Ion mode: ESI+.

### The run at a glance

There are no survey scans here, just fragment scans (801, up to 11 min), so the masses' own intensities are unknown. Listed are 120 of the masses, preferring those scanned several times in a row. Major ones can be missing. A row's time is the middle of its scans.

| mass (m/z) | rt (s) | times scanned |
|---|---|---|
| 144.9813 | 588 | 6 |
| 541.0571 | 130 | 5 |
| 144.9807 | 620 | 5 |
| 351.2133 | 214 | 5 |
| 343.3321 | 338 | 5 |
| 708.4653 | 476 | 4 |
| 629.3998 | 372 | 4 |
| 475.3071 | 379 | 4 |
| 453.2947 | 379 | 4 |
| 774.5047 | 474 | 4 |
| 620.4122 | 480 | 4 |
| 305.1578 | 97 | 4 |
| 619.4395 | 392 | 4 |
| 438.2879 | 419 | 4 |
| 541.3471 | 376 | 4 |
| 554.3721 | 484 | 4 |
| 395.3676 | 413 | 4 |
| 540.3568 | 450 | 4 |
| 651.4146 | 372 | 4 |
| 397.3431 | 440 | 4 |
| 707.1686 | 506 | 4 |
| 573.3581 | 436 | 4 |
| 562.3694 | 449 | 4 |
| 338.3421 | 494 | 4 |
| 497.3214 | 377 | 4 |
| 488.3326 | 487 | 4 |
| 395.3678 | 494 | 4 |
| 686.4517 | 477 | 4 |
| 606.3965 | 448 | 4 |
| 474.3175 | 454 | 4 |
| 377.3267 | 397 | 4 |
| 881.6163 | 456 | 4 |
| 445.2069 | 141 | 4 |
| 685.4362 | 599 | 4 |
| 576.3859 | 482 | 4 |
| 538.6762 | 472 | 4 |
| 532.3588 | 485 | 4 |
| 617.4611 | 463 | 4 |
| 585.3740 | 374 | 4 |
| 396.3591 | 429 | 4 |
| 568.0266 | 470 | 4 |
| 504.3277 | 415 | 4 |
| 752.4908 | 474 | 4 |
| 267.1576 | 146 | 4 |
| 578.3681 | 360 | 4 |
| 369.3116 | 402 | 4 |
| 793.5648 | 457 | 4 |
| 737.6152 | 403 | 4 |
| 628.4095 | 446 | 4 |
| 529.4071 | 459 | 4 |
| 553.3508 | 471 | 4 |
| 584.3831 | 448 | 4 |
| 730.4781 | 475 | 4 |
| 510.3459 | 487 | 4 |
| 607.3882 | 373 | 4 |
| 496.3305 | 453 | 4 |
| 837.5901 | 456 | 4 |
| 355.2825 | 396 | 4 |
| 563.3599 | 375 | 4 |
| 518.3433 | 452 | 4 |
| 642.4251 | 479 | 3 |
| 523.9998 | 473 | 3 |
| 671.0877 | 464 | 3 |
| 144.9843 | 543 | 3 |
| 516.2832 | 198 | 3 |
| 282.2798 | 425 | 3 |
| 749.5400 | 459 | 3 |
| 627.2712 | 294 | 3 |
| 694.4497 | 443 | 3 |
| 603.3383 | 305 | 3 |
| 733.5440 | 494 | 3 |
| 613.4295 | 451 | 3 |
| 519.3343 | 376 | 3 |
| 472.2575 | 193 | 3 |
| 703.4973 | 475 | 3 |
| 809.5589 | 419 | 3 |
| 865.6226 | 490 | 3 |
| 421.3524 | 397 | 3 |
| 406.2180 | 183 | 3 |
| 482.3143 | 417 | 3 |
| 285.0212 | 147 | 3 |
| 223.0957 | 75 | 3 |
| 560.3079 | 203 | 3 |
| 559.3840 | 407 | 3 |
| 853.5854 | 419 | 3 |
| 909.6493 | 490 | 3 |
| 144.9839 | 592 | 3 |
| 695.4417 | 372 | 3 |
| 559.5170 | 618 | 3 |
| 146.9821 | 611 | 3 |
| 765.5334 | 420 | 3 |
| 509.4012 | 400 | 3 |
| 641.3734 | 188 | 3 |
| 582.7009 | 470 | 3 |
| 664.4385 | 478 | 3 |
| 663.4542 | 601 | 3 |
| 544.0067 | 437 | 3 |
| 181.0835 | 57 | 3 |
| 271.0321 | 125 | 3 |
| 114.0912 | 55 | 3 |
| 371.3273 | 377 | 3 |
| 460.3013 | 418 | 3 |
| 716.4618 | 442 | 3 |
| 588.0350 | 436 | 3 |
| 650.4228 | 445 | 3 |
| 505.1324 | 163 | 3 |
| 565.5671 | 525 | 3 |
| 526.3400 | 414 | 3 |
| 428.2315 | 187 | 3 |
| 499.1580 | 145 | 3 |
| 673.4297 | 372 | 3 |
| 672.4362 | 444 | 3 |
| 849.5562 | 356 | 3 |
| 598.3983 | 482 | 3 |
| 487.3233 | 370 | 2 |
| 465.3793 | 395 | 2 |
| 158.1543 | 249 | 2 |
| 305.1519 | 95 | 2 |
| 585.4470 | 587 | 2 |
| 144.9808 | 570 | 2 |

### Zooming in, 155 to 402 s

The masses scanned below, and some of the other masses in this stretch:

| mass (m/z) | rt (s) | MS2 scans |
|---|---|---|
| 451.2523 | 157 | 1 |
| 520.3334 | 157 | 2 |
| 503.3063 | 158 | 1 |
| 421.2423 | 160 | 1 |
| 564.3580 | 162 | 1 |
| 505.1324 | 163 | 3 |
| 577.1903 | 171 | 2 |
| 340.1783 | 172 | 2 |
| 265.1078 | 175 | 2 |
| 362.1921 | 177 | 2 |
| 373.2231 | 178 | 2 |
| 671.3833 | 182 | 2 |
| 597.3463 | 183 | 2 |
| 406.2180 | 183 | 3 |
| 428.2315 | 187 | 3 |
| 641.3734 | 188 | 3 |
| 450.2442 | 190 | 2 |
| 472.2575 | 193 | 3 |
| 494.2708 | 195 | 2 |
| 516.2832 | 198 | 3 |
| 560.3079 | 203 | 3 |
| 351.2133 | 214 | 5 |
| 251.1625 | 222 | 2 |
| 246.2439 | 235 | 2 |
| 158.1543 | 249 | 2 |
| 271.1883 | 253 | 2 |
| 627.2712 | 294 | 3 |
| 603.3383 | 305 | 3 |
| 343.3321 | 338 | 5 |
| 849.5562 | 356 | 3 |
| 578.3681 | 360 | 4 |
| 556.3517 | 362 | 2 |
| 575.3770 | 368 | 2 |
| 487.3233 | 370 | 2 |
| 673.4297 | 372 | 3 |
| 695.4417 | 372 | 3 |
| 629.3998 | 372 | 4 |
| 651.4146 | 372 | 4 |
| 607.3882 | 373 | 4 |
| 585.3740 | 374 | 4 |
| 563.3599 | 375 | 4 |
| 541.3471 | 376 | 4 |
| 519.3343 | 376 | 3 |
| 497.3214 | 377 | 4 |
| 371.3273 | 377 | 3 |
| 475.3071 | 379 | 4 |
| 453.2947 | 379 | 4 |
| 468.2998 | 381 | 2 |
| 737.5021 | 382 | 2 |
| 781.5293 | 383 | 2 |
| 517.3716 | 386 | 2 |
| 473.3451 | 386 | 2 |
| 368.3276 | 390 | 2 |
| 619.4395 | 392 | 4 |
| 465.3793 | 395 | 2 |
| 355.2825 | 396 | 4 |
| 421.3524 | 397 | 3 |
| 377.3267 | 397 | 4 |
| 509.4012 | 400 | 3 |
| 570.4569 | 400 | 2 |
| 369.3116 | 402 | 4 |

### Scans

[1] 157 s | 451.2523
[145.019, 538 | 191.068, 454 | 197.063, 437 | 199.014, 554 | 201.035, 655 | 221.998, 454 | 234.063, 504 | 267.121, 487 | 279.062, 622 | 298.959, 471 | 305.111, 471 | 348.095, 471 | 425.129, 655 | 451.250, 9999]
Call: Ion formula probably C21H39O10+. May be an in-source fragment.

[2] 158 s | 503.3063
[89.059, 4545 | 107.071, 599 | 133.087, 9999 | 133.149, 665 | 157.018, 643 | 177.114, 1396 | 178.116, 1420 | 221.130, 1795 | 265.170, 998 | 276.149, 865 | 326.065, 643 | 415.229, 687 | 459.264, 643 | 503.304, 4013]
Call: Likely undecaethylene glycol, OCCOCCOCCOCCOCCOCCOCCOCCOCCOCCOCCO (C22H46O12, [M+H]+). Class: Organooxygen compounds.
Ranked candidates for C22H46O12 [M+H]+:
- undecaethylene glycol, OCCOCCOCCOCCOCCOCCOCCOCCOCCOCCOCCO (0.83)
- other (0.17)
Peak formulas, by exact mass:
- 89.059 C4H9O2+ (*CCOCCO)
- 133.087 C6H13O3+ (*CCOCCOCCO)
- 503.304 C22H47O12+ precursor

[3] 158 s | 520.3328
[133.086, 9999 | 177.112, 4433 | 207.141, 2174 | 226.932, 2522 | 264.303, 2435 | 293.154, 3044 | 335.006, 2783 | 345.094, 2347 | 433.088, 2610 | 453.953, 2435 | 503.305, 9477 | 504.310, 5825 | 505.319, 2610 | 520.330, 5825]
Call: Elutes with scan 2, and together they fit one molecule, C22H46O12, as [M+H]+ there and [M+NH4]+ here. Likely undecaethylene glycol, OCCOCCOCCOCCOCCOCCOCCOCCOCCOCCOCCO (C22H46O12, [M+NH4]+). Some main peaks are unassigned, so the spectrum may be mixed.

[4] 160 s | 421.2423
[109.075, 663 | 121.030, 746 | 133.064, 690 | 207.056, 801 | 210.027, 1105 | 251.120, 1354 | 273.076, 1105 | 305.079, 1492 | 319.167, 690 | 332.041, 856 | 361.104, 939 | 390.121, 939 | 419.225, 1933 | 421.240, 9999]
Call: Ion formula probably C18H38NaO9+. Another ion of the same compound would help confirm this.

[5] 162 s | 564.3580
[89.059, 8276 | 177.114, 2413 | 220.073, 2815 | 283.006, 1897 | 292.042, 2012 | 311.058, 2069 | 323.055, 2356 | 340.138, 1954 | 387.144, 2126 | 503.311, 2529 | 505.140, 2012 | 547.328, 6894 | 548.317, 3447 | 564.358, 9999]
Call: Ion formula probably C24H54NO13+.

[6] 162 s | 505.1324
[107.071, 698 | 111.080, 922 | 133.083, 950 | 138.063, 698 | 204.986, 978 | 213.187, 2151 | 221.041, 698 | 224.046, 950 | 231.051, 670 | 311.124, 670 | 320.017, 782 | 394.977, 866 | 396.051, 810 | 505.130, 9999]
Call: Ion formula probably C22H26NaO12+. This scan alone may not settle the call.

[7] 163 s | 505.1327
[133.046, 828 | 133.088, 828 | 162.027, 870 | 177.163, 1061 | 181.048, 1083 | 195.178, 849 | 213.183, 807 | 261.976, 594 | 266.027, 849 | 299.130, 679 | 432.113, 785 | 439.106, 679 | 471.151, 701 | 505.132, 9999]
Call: Ion formula probably C22H26NaO12+. This scan alone may not settle the call.

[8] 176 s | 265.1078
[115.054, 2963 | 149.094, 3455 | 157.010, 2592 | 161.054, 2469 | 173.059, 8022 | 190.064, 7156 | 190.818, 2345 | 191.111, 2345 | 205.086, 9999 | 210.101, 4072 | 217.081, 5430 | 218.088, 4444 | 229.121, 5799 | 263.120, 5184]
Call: Composition C14H17O5+; not identified further. This scan alone may not settle the call.

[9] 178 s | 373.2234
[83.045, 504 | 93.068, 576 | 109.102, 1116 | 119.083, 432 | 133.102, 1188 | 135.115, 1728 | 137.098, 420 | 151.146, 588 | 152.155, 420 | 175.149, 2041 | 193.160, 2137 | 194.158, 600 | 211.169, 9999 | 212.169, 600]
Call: Ion C19H33O7+, likely [M+H]+ of C19H32O7; structure open. This scan alone may not settle the call.
Peak formulas, by exact mass:
- 109.102 C8H13+
- 133.102 C10H13+
- 211.169 C13H23O2+

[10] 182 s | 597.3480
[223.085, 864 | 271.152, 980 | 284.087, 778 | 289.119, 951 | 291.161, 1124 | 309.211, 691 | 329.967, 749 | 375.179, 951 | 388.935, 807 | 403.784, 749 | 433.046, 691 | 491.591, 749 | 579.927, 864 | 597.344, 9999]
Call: Ion formula probably C26H54NaO13+. Another ion of the same compound would help confirm this.

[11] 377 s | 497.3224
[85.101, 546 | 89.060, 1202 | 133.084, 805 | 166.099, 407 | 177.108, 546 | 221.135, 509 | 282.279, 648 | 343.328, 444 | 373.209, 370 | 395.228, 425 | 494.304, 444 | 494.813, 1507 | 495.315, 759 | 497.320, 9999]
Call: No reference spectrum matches. No formula scored well. Fragments with one fitting formula: 89.060 C4H9O2+, 85.101 C6H13+.

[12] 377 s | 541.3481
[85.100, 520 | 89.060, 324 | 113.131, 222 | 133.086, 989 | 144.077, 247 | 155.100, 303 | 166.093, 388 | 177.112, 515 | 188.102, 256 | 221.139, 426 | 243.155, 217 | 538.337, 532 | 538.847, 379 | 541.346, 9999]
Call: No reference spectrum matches. No formula scored well. Fragments with one fitting formula: 133.086 C6H13O3+, 89.060 C4H9O2+.

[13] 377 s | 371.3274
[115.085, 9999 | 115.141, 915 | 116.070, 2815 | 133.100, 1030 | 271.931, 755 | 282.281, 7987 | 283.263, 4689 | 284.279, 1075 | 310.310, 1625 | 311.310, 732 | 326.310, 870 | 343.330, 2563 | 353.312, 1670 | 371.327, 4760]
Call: Ion formula probably C21H43N2O3+. This scan alone may not settle the call.

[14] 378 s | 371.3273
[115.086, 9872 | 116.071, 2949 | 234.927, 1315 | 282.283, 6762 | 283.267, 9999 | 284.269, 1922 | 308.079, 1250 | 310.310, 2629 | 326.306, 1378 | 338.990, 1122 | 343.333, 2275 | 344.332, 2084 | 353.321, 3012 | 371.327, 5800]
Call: Ion formula probably C21H43N2O3+. This scan alone may not settle the call.

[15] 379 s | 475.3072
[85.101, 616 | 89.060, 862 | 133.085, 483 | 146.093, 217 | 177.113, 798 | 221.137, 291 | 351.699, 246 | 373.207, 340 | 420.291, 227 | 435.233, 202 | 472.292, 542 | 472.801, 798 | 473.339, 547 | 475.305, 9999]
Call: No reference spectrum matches. No formula scored well. Fragments with one fitting formula: 89.060 C4H9O2+, 85.101 C6H13+.

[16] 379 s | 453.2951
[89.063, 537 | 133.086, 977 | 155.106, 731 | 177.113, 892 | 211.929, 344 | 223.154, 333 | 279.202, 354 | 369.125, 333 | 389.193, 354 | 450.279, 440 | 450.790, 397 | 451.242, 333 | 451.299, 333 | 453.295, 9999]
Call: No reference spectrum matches. No formula scored well. Fragments with one fitting formula: 155.106 C9H15O2+, 133.086 C6H13O3+.

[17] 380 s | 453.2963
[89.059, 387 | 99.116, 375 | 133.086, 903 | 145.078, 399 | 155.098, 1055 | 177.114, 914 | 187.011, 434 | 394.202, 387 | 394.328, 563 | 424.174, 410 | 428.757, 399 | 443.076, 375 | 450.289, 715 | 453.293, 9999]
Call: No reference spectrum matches. No formula scored well. Fragments with one fitting formula: 133.086 C6H13O3+, 99.116 C7H15+, 89.059 C4H9O2+.

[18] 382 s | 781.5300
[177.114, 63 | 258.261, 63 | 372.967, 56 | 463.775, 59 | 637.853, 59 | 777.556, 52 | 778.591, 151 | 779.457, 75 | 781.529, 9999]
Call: Ion formula probably C38H78NaO14+. Another ion of the same compound would help confirm this.

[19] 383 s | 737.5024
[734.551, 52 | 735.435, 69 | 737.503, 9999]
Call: Ion formula probably C36H74NaO13+. This scan alone may not settle the call.

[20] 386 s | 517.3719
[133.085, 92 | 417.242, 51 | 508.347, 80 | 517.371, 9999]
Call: Ion formula probably C26H54NaO8+. This scan alone may not settle the call.

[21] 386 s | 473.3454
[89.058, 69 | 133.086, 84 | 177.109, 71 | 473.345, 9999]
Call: Ion formula probably C24H50NaO7+. This scan alone may not settle the call.

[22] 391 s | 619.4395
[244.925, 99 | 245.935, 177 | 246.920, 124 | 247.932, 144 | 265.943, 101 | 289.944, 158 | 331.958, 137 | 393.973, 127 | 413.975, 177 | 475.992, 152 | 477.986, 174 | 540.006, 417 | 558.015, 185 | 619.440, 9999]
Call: Ion formula probably C31H64NaO10+. Another ion of the same compound would help confirm this.

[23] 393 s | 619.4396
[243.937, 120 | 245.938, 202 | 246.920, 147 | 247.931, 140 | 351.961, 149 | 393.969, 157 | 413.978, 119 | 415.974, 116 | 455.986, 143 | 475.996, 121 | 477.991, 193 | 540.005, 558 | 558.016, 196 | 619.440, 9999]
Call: Ion formula probably C31H64NaO10+. Another ion of the same compound would help confirm this.

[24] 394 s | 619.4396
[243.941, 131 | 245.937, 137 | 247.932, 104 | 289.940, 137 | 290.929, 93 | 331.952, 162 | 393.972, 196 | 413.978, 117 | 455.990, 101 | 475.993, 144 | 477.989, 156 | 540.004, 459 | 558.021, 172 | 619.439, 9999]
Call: Composition C31H64NaO10+; not identified further. Another ion of the same compound would help confirm this.

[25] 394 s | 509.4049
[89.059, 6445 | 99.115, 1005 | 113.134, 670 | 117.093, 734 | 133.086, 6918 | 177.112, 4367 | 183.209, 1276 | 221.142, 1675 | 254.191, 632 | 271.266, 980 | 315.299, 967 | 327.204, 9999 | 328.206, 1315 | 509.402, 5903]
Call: Ion formula probably C27H57O8+. This scan alone may not settle the call.

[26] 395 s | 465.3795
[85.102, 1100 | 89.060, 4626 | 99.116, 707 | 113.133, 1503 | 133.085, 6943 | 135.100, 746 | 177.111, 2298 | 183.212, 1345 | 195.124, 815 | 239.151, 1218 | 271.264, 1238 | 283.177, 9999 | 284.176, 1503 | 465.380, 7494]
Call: Ion formula probably C25H53O7+. This scan alone may not settle the call.

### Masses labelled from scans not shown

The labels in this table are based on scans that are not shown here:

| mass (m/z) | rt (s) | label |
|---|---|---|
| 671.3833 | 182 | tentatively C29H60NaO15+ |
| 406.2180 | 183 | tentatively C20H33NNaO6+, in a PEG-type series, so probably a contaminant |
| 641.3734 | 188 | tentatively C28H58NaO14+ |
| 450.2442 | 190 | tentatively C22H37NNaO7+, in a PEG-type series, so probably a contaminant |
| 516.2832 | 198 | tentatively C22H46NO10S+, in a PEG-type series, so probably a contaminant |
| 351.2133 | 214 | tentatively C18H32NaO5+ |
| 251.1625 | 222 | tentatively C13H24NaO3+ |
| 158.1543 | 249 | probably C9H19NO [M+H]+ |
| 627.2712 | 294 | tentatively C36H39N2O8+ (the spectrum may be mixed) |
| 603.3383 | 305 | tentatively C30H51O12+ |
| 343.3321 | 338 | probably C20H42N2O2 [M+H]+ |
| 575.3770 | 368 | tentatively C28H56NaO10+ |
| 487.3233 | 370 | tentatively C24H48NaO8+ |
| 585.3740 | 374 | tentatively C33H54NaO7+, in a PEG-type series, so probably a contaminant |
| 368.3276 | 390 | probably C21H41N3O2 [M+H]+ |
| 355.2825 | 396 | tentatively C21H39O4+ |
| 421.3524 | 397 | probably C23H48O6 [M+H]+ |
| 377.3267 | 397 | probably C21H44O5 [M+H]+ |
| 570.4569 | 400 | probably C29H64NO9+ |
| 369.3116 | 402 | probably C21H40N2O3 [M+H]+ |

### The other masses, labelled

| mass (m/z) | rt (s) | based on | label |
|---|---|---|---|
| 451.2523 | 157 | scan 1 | tentatively C21H39O10+ |
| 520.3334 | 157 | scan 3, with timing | probably [M+NH4]+ of the molecule that gives 503.3063 (likely undecaethylene glycol), usually a lab contaminant |
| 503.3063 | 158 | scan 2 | likely undecaethylene glycol, C22H46O12 [M+H]+, usually a lab contaminant |
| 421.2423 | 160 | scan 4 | tentatively C18H38NaO9+ |
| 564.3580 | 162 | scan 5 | tentatively C24H54NO13+ |
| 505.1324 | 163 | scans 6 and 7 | tentatively C22H26NaO12+ |
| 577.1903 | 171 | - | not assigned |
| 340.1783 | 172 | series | likely a PEG-type polymer or detergent, one of a series with steps of C2H4O |
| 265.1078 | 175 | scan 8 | probably C14H17O5+ |
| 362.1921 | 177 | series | likely a PEG-type polymer or detergent, one of a series with steps of C2H4O |
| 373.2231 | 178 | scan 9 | probably C19H32O7 [M+H]+ |
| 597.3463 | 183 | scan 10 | tentatively C26H54NaO13+ |
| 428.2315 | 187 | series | likely a PEG-type polymer or detergent, one of a series with steps of C2H4O |
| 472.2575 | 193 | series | likely a PEG-type polymer or detergent, one of a series with steps of C2H4O |
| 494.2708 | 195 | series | likely a PEG-type polymer or detergent, one of a series with steps of C2H4O |
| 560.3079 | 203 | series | likely a PEG-type polymer or detergent, one of a series with steps of C2H4O |
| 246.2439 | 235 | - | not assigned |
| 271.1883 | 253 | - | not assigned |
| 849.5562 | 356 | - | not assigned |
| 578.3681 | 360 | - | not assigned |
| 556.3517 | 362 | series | likely a PEG-type polymer or detergent, one of a series with steps of C2H4O |
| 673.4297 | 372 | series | likely a PEG-type polymer or detergent, one of a series with steps of C2H4O |
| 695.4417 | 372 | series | likely a PEG-type polymer or detergent, one of a series with steps of C2H4O |
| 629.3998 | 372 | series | likely a PEG-type polymer or detergent, one of a series with steps of C2H4O |
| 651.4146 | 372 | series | likely a PEG-type polymer or detergent, one of a series with steps of C2H4O |
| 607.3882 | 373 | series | likely a PEG-type polymer or detergent, one of a series with steps of C2H4O |
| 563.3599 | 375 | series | likely a PEG-type polymer or detergent, one of a series with steps of C2H4O |
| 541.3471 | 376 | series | likely a PEG-type polymer or detergent, one of a series with steps of C2H4O |
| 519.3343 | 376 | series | likely a PEG-type polymer or detergent, one of a series with steps of C2H4O |
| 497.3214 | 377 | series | likely a PEG-type polymer or detergent, one of a series with steps of C2H4O |
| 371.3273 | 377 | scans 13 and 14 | tentatively C21H43N2O3+ |
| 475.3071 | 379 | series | likely a PEG-type polymer or detergent, one of a series with steps of C2H4O |
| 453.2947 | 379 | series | likely a PEG-type polymer or detergent, one of a series with steps of C2H4O |
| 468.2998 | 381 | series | likely a PEG-type polymer or detergent, one of a series with steps of C2H4O |
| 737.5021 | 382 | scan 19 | tentatively C36H74NaO13+ |
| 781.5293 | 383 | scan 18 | tentatively C38H78NaO14+ |
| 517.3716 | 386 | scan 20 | tentatively C26H54NaO8+ |
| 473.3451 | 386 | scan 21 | tentatively C24H50NaO7+ |
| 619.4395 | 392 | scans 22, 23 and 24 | tentatively C31H64NaO10+ |
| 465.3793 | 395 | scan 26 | tentatively C25H53O7+ |
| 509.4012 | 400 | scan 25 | tentatively C27H57O8+ |

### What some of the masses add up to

- At 158 s, 2 masses probably come from one molecule, likely undecaethylene glycol (C22H46O12), usually a lab contaminant: 503.3063 [M+H]+ and 520.3334 [M+NH4]+.